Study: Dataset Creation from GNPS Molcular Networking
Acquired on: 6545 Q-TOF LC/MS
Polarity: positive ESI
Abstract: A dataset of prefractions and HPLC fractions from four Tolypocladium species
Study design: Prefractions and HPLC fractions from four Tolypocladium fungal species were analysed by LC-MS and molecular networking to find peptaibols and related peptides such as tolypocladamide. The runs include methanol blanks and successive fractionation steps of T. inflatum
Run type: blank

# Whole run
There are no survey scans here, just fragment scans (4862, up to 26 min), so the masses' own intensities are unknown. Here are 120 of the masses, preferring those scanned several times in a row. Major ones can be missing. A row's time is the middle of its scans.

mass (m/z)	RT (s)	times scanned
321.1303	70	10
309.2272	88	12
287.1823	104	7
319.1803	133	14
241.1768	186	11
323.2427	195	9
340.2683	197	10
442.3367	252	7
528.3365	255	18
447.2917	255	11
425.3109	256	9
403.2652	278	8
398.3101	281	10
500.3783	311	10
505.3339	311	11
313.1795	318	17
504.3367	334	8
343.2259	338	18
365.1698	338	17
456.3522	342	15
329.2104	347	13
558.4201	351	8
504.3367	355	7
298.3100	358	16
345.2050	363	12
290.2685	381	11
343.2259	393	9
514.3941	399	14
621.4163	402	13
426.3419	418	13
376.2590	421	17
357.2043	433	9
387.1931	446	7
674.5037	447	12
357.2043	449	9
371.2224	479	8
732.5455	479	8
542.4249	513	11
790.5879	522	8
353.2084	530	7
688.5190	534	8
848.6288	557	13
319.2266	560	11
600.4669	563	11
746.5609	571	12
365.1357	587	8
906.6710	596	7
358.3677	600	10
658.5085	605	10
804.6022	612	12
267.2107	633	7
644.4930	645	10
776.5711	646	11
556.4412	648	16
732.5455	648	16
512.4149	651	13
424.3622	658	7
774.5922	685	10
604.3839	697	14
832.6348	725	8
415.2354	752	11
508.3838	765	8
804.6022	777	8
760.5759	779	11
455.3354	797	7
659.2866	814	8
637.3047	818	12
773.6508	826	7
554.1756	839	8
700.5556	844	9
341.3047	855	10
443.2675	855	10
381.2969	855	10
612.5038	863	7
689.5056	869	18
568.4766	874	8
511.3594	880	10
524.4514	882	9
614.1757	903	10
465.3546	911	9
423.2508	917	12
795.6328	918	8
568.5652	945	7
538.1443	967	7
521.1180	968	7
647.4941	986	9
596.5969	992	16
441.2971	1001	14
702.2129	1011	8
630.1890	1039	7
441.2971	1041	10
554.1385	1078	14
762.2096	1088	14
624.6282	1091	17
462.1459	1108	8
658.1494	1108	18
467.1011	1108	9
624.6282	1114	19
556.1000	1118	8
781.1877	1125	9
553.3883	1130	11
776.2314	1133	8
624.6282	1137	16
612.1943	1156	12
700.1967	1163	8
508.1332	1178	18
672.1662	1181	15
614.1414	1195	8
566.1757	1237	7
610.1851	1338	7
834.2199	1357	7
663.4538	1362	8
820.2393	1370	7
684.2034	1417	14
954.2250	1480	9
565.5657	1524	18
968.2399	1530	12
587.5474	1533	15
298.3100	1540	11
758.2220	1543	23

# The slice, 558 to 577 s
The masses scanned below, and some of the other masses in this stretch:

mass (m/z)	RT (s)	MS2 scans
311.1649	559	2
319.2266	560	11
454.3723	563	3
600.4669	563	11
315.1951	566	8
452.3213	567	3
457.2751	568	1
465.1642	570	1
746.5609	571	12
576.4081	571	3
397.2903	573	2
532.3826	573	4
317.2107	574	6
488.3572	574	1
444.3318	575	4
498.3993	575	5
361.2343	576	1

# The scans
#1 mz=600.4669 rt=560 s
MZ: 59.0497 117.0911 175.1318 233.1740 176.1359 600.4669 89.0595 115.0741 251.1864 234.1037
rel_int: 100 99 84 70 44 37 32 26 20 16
Fragment formulas: 251.1864 C12H27O5+, 233.1740 C12H25O4+, 175.1318 C9H19O3+, 117.0911 C6H13O2+, 89.0595 C4H9O2+, 59.0497 C3H7O+. [M+NH4]+ of C30H62O10; a weak lead is Polidocanol, CCCCCCCCCCCCOCCOCCOCCOCCOCCOCCOCCOCCOCCO or something close to it. Estimated probability 0.61.
Structure candidates for C30H62O10 [M+NH4]+, most likely first: Polidocanol, CCCCCCCCCCCCOCCOCCOCCOCCOCCOCCOCCOCCOCCO: 0.30; something else: 0.70

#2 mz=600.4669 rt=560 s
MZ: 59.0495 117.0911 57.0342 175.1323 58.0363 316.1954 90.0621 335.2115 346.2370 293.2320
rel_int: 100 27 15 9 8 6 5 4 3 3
Ion C30H66NO10+, likely [M+NH4]+ of C30H62O10; structure open. Estimated probability 0.84. Class: Organooxygen compounds. This scan alone may not settle the call.

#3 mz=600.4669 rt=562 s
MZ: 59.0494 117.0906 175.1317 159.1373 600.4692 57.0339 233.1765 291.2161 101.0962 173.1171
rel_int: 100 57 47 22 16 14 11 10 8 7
Assigned ions: 291.2161 C15H31O5+, 175.1317 C9H19O3+, 159.1373 C9H19O2+, 117.0906 C6H13O2+, 59.0494 C3H7O+, 57.0339 C3H5O+. Ion C30H66NO10+, likely [M+NH4]+ of C30H62O10; structure open. Estimated probability 0.88. Class: Organooxygen compounds.

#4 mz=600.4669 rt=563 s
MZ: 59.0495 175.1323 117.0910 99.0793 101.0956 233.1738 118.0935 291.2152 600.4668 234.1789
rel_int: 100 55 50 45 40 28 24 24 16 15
Peaks explained: 233.1738 C12H25O4+, 175.1323 C9H19O3+, 117.0910 C6H13O2+, 101.0956 C6H13O+, 99.0793 C6H11O+, 59.0495 C3H7O+. Ion C30H66NO10+, likely [M+NH4]+ of C30H62O10; structure open. Estimated probability 0.84. Class: Organooxygen compounds.

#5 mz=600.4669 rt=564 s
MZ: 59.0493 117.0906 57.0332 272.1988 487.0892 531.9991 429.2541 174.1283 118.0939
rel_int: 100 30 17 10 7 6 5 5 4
[M+NH4]+ of C30H62O10; probably Polidocanol, CCCCCCCCCCCCOCCOCCOCCOCCOCCOCCOCCOCCOCCO or a near isomer. This scan alone may not settle the call. Estimated probability 0.88.
Structure candidates for C30H62O10 [M+NH4]+, most likely first: Polidocanol, CCCCCCCCCCCCOCCOCCOCCOCCOCCOCCOCCOCCOCCO: 0.35; CCCCCCCCOCCOCCOCCOCCOCCOCCOCCOCCOCCOCCCC: 0.06; CCCCCCOCCOCCOCCOCCOCCOCCOCCOCCOCCOCCCCCC: 0.03; something else: 0.56

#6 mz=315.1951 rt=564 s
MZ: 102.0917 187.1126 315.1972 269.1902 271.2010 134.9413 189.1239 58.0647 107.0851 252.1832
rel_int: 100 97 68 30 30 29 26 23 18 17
Assigned ions: 269.1902 C19H25O+, 187.1126 C13H15O+. Ion C20H27O3+, likely [M+H]+ of C20H26O3; structure open. Much of the strong signal is not assigned to this ion.

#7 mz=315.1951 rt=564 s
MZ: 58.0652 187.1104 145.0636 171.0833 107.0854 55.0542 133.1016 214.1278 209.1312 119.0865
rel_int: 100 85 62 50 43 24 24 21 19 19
Low-mass fragments fit 133.1016 C10H13+, 107.0854 C8H11+, 58.0652 C3H8N+, 55.0542 C4H7+.

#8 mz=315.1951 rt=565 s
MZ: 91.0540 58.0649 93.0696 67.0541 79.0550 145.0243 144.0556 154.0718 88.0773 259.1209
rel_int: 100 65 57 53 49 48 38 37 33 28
Fragments: 93.0696 C7H9+, 91.0540 C7H7+, 79.0550 C6H7+, 67.0541 C5H7+. Composition C20H27O3+; not identified further. Much of the strong signal is not assigned to this ion.

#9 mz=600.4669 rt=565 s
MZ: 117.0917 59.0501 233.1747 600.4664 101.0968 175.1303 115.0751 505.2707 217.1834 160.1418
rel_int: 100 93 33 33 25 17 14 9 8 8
[M+NH4]+ of C30H62O10; probably Polidocanol, CCCCCCCCCCCCOCCOCCOCCOCCOCCOCCOCCOCCOCCO or a near isomer. This scan alone may not settle the call. Estimated probability 0.89.
Structure candidates for C30H62O10 [M+NH4]+, most likely first: Polidocanol, CCCCCCCCCCCCOCCOCCOCCOCCOCCOCCOCCOCCOCCO: 0.35; CCCCCCCCOCCOCCOCCOCCOCCOCCOCCOCCOCCOCCCC: 0.06; CCCCCCOCCOCCOCCOCCOCCOCCOCCOCCOCCOCCCCCC: 0.03; something else: 0.56

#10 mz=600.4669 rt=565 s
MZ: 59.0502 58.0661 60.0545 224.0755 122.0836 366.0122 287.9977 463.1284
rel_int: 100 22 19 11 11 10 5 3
Composition C30H66NO10+; not identified further. This scan alone may not settle the call.

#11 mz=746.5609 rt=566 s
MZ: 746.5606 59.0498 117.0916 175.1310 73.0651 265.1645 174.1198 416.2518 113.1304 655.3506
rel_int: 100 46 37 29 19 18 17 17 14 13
Tentative composition C37H80NO13+. This scan alone may not settle the call.

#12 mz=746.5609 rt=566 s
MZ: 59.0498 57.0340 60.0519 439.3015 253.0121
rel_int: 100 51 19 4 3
Ion C37H80NO13+, likely [M+NH4]+ of C37H76O13; structure open. Estimated probability 0.72. Class: Organooxygen compounds. This scan alone may not settle the call.
Structure candidates for C37H76O13 [M+NH4]+, most likely first: COC(C)COC(C)COC(C)COC(C)COC(C)COC(C)COC(C)COC(C)COC(C)COC(C)COC(C)COC(C)CO: 0.25; COCC(C)OCC(C)OCC(C)OCC(C)OCC(C)OCC(C)OCC(C)OCC(C)OCC(C)OCC(C)OCC(C)OCC(C)O (in silico): 0.03; COC(C)COC(C)COC(C)COC(C)COC(C)COC(C)COC(C)COC(C)COC(C)COC(C)COC(C)COOC(C)C: 0.03; something else: 0.69

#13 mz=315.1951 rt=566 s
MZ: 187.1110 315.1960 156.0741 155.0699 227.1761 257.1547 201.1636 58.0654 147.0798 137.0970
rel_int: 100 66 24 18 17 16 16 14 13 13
Assigned product ions: 257.1547 C17H21O2+, 201.1636 C15H21+, 187.1110 C13H15O+, 155.0699 C8H11O3+. Tentatively CC(C)c1ccc2c(c1)C(=O)CC1C(C)(C(=O)O)CCCC21C (C20H26O3, [M+H]+). Estimated probability 0.57.
Structure candidates for C20H26O3 [M+H]+, most likely first: CC(C)c1ccc2c(c1)C(=O)CC1C(C)(C(=O)O)CCCC21C: 0.57; something else: 0.43

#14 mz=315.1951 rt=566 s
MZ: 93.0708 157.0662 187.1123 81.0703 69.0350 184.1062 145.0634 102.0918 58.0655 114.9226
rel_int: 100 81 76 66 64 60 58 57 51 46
Assigned product ions: 187.1123 C13H15O+, 81.0703 C6H9+. Composition C20H27O3+; not identified further.

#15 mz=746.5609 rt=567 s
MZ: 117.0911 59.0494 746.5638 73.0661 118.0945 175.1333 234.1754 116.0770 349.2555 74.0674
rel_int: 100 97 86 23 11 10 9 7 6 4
Low-mass fragments fit 117.0911 C6H13O2+, 59.0494 C3H7O+.

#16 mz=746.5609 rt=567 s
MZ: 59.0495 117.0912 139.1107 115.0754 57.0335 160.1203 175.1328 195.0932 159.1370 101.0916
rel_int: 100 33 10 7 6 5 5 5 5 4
Ion C37H80NO13+, likely [M+NH4]+ of C37H76O13; structure open. Estimated probability 0.76. Class: Organooxygen compounds.
Structure candidates for C37H76O13 [M+NH4]+, most likely first: COC(C)COC(C)COC(C)COC(C)COC(C)COC(C)COC(C)COC(C)COC(C)COC(C)COC(C)COC(C)CO: 0.34; COCC(C)OCC(C)OCC(C)OCC(C)OCC(C)OCC(C)OCC(C)OCC(C)OCC(C)OCC(C)OCC(C)OCC(C)O (in silico): 0.05; COC(C)COC(C)COC(C)COC(C)COC(C)COC(C)COC(C)COC(C)COC(C)COC(C)COC(C)COOC(C)C: 0.04; something else: 0.57

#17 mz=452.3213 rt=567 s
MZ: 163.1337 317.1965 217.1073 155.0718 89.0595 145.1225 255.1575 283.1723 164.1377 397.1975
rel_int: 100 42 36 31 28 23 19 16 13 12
Composition C22H46NO8+; not identified further. This scan alone may not settle the call.

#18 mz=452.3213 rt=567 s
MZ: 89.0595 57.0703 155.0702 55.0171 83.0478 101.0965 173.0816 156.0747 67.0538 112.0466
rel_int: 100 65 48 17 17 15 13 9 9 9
Peaks explained: 155.0702 C8H11O3+, 89.0595 C4H9O2+, 57.0703 C4H9+, 55.0171 C3H3O+. Likely Bis[2-(2-butoxyethoxy)ethyl] hexandioate, CCCCOCCOCCOC(=O)CCCCC(=O)OCCOCCOCCCC (C22H42O8, [M+NH4]+). Estimated probability 0.73.
Structure candidates for C22H42O8 [M+NH4]+, most likely first: Bis[2-(2-butoxyethoxy)ethyl] hexandioate, CCCCOCCOCCOC(=O)CCCCC(=O)OCCOCCOCCCC: 0.73; something else: 0.27

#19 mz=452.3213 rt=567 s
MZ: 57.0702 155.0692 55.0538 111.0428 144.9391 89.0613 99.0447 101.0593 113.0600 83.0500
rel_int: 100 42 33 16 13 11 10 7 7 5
Fragments: 155.0692 C8H11O3+, 57.0702 C4H9+. Likely Bis[2-(2-butoxyethoxy)ethyl] hexandioate, CCCCOCCOCCOC(=O)CCCCC(=O)OCCOCCOCCCC (C22H42O8, [M+NH4]+). Estimated probability 0.76.
Structure candidates for C22H42O8 [M+NH4]+, most likely first: Bis[2-(2-butoxyethoxy)ethyl] hexandioate, CCCCOCCOCCOC(=O)CCCCC(=O)OCCOCCOCCCC: 0.76; something else: 0.24

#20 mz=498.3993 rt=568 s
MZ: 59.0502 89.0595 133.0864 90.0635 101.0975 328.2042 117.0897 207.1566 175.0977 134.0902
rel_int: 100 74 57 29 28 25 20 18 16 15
Fragments: 133.0864 C6H13O3+, 89.0595 C4H9O2+. Tentative composition C25H56NO8+.

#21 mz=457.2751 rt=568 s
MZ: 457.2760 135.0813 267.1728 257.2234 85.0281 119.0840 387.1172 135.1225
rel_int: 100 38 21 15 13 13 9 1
Appears at about the same time as scan 18, and together they fit one molecule, C22H42O8, as [M+NH4]+ there and [M+Na]+ here. Likely Bis[2-(2-butoxyethoxy)ethyl] hexandioate, CCCCOCCOCCOC(=O)CCCCC(=O)OCCOCCOCCCC (C22H42O8, [M+Na]+). This ion alone may not settle the call. Estimated probability 0.74.

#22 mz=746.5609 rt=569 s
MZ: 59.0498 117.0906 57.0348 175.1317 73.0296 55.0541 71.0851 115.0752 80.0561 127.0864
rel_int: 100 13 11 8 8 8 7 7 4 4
Assigned product ions: 117.0906 C6H13O2+, 59.0498 C3H7O+. Ion C37H80NO13+, likely [M+NH4]+ of C37H76O13; structure open. Estimated probability 0.74. Class: Organooxygen compounds.
Structure candidates for C37H76O13 [M+NH4]+, most likely first: COC(C)COC(C)COC(C)COC(C)COC(C)COC(C)COC(C)COC(C)COC(C)COC(C)COC(C)COC(C)CO: 0.34; COCC(C)OCC(C)OCC(C)OCC(C)OCC(C)OCC(C)OCC(C)OCC(C)OCC(C)OCC(C)OCC(C)OCC(C)O (in silico): 0.05; COC(C)COC(C)COC(C)COC(C)COC(C)COC(C)COC(C)COC(C)COC(C)COC(C)COC(C)COOC(C)C: 0.04; something else: 0.57

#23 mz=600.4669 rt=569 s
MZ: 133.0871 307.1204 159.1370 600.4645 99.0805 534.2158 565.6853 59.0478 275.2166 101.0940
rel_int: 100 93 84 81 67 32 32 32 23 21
Fragments: 159.1370 C9H19O2+, 99.0805 C6H11O+. Composition C30H66NO10+; not identified further.

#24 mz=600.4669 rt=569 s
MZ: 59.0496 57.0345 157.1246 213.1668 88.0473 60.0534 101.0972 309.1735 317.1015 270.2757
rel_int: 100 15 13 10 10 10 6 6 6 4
[M+NH4]+ of C30H62O10; probably Polidocanol, CCCCCCCCCCCCOCCOCCOCCOCCOCCOCCOCCOCCOCCO or a near isomer. This scan alone may not settle the call. Estimated probability 0.89.
Structure candidates for C30H62O10 [M+NH4]+, most likely first: Polidocanol, CCCCCCCCCCCCOCCOCCOCCOCCOCCOCCOCCOCCOCCO: 0.35; CCCCCCCCOCCOCCOCCOCCOCCOCCOCCOCCOCCOCCCC: 0.06; CCCCCCOCCOCCOCCOCCOCCOCCOCCOCCOCCOCCCCCC: 0.03; something else: 0.56

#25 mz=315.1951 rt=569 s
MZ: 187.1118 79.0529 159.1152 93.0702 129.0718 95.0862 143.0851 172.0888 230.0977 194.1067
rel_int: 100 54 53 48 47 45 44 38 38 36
Assigned ions: 187.1118 C13H15O+, 143.0851 C11H11+, 95.0862 C7H11+, 93.0702 C7H9+. Ion C20H27O3+, likely [M+H]+ of C20H26O3; structure open.

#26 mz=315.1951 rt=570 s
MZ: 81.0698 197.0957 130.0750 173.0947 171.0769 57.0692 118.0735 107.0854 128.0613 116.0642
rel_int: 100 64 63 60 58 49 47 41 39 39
Low-mass fragments fit 107.0854 C8H11+, 81.0698 C6H9+, 57.0692 C4H9+.

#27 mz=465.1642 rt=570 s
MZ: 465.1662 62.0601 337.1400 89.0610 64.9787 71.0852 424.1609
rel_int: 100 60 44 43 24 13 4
Low-mass fragments fit 71.0852 C5H11+, 62.0601 C2H8NO+.

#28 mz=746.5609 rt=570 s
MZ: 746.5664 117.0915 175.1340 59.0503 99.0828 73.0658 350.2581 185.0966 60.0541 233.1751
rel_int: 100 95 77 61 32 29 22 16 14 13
Tentative composition C37H80NO13+. This scan alone may not settle the call.

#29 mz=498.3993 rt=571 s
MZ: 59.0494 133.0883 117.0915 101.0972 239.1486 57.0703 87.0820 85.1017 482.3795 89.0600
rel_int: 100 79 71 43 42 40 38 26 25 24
Tentative composition C25H56NO8+. This scan alone may not settle the call. Estimated probability 0.69.

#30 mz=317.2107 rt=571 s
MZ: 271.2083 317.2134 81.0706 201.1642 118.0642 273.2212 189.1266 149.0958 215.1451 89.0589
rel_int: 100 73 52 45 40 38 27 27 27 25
Neutral losses: CO2 to 273.2212. Low-mass fragments fit 89.0589 C4H9O2+, 81.0706 C6H9+. Possible markers: 89.0589 (polyethylene glycol unit).

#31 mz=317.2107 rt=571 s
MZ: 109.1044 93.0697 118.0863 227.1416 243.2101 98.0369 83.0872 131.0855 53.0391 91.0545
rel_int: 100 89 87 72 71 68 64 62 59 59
Fragment formulas: 243.2101 C18H27+, 227.1416 C16H19O+, 93.0697 C7H9+. Composition C20H29O3+; not identified further. Estimated probability 0.98.
Structure candidates for C20H28O3 [M+H]+, most likely first: 5,6-epoxyretinoate, CC(C=CC12OC1(C)CCCC2(C)C)=CC=CC(C)=CC(=O)O: 0.23; Cinerin i, CC=CCC1=C(C)C(OC(=O)C2C(C=C(C)C)C2(C)C)CC1=O: 0.09; 15-deoxy-PGJ2, CCCCCC=CC=C1C(=O)C=CC1CC=CCCCC(=O)O: 0.04; something else: 0.64

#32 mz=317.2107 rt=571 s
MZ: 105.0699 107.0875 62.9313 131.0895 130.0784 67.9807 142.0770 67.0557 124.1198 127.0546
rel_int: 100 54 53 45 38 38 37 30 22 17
Assigned product ions: 127.0546 C10H7+, 105.0699 C8H9+. Tentative composition C20H29O3+.

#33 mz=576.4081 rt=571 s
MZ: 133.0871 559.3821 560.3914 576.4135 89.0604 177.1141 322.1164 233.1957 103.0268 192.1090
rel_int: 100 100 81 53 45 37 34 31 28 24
Neutral losses: NH3 to 559.3821. Low-mass fragments fit 89.0604 C4H9O2+. Possible markers: 89.0604 (polyethylene glycol unit).

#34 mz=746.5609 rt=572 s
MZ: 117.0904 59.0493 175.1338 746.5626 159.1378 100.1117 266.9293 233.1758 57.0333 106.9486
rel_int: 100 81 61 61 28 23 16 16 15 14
Tentative composition C37H80NO13+. Estimated probability 0.76. Class: Organooxygen compounds. This scan alone may not settle the call.

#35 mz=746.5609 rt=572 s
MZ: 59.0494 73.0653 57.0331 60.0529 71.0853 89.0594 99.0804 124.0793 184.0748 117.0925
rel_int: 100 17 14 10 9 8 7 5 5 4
Ion C37H80NO13+, likely [M+NH4]+ of C37H76O13; structure open. Estimated probability 0.72. Class: Organooxygen compounds. This scan alone may not settle the call.
Structure candidates for C37H76O13 [M+NH4]+, most likely first: COC(C)COC(C)COC(C)COC(C)COC(C)COC(C)COC(C)COC(C)COC(C)COC(C)COC(C)COC(C)CO: 0.25; COCC(C)OCC(C)OCC(C)OCC(C)OCC(C)OCC(C)OCC(C)OCC(C)OCC(C)OCC(C)OCC(C)OCC(C)O (in silico): 0.03; COC(C)COC(C)COC(C)COC(C)COC(C)COC(C)COC(C)COC(C)COC(C)COC(C)COC(C)COOC(C)C: 0.03; something else: 0.69

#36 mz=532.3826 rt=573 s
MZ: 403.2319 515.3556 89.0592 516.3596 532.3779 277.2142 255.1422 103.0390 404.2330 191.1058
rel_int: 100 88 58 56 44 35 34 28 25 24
Likely CC(C)(C)CC(C)(C)c1ccc(OCCOCCOCCOCCOCCOCCOCCO)cc1 (C28H50O8, [M+NH4]+). Estimated probability 0.73. Class: Benzene and substituted derivatives. This scan alone may not settle the call.
Structure candidates for C28H50O8 [M+NH4]+, most likely first: CC(C)(C)CC(C)(C)c1ccc(OCCOCCOCCOCCOCCOCCOCCO)cc1: 0.73; something else: 0.27

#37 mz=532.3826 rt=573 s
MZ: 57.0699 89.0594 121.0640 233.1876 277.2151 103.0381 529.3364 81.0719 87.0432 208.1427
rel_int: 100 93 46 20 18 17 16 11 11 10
Fragments: 277.2151 C18H29O2+, 121.0640 C8H9O+, 57.0699 C4H9+. Likely CC(C)(C)CC(C)(C)c1ccc(OCCOCCOCCOCCOCCOCCOCCO)cc1 (C28H50O8, [M+NH4]+). Estimated probability 0.75. Class: Benzene and substituted derivatives.
Structure candidates for C28H50O8 [M+NH4]+, most likely first: CC(C)(C)CC(C)(C)c1ccc(OCCOCCOCCOCCOCCOCCOCCO)cc1: 0.75; something else: 0.25

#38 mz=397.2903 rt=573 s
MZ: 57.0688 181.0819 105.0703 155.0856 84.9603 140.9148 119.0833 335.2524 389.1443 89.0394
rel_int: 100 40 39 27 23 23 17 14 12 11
Low-mass fragments fit 155.0856 C12H11+, 105.0703 C8H9+, 89.0394 C7H5+.

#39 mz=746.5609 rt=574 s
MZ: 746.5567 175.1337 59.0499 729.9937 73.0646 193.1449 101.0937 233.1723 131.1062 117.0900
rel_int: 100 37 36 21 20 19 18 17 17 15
Tentative composition C37H80NO13+. Estimated probability 0.76. Class: Organooxygen compounds. This scan alone may not settle the call.

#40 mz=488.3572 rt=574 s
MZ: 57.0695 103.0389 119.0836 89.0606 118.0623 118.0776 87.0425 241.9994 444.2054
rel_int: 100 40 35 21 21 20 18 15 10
Low-mass fragments fit 103.0389 C4H7O3+, 89.0606 C4H9O2+, 57.0695 C4H9+. Possible markers: 89.0606 (polyethylene glycol unit).

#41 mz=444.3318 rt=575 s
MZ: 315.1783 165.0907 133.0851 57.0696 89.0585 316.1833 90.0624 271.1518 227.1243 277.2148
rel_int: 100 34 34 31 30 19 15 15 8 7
Peaks explained: 315.1783 C16H27O6+, 165.0907 C10H13O2+, 57.0696 C4H9+. Tentative composition C24H46NO6+. Estimated probability 0.87.

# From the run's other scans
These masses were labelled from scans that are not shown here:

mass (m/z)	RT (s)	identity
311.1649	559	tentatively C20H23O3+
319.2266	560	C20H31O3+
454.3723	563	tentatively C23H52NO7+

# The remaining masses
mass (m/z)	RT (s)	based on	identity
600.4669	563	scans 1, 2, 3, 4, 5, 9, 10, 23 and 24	likely Polidocanol or an isomer, C30H62O10 [M+NH4]+, usually a lab contaminant
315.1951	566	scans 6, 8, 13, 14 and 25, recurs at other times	tentatively CC(C)c1ccc2c(c1)C(=O)CC1C(C)(C(=O)O)CCCC21C, C20H26O3 [M+H]+ (perhaps background, or a peak's tail)
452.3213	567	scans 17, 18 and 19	likely Bis[2-(2-butoxyethoxy)ethyl] hexandioate, C22H42O8 [M+NH4]+, usually a lab contaminant
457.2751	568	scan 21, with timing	probably [M+Na]+ of the molecule that gives 452.3213 (likely Bis[2-(2-butoxyethoxy)ethyl] hexandioate), usually a lab contaminant
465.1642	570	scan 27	unassigned
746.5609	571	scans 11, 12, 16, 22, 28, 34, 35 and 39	probably C37H76O13 [M+NH4]+
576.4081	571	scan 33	unassigned
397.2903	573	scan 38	unassigned
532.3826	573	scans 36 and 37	likely CC(C)(C)CC(C)(C)c1ccc(OCCOCCOCCOCCOCCOCCOCCO)cc1, C28H50O8 [M+NH4]+, usually a lab contaminant
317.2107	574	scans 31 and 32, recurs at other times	C20H29O3+ (perhaps background, or a peak's tail)
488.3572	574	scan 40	unassigned
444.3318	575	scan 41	tentatively C24H46NO6+
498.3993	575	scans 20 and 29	tentatively C25H56NO8+
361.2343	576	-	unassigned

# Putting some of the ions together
- At 567 s, 2 masses probably come from one molecule, likely Bis[2-(2-butoxyethoxy)ethyl] hexandioate (C22H42O8), usually a lab contaminant: 452.3213 [M+NH4]+ and 457.2751 [M+Na]+.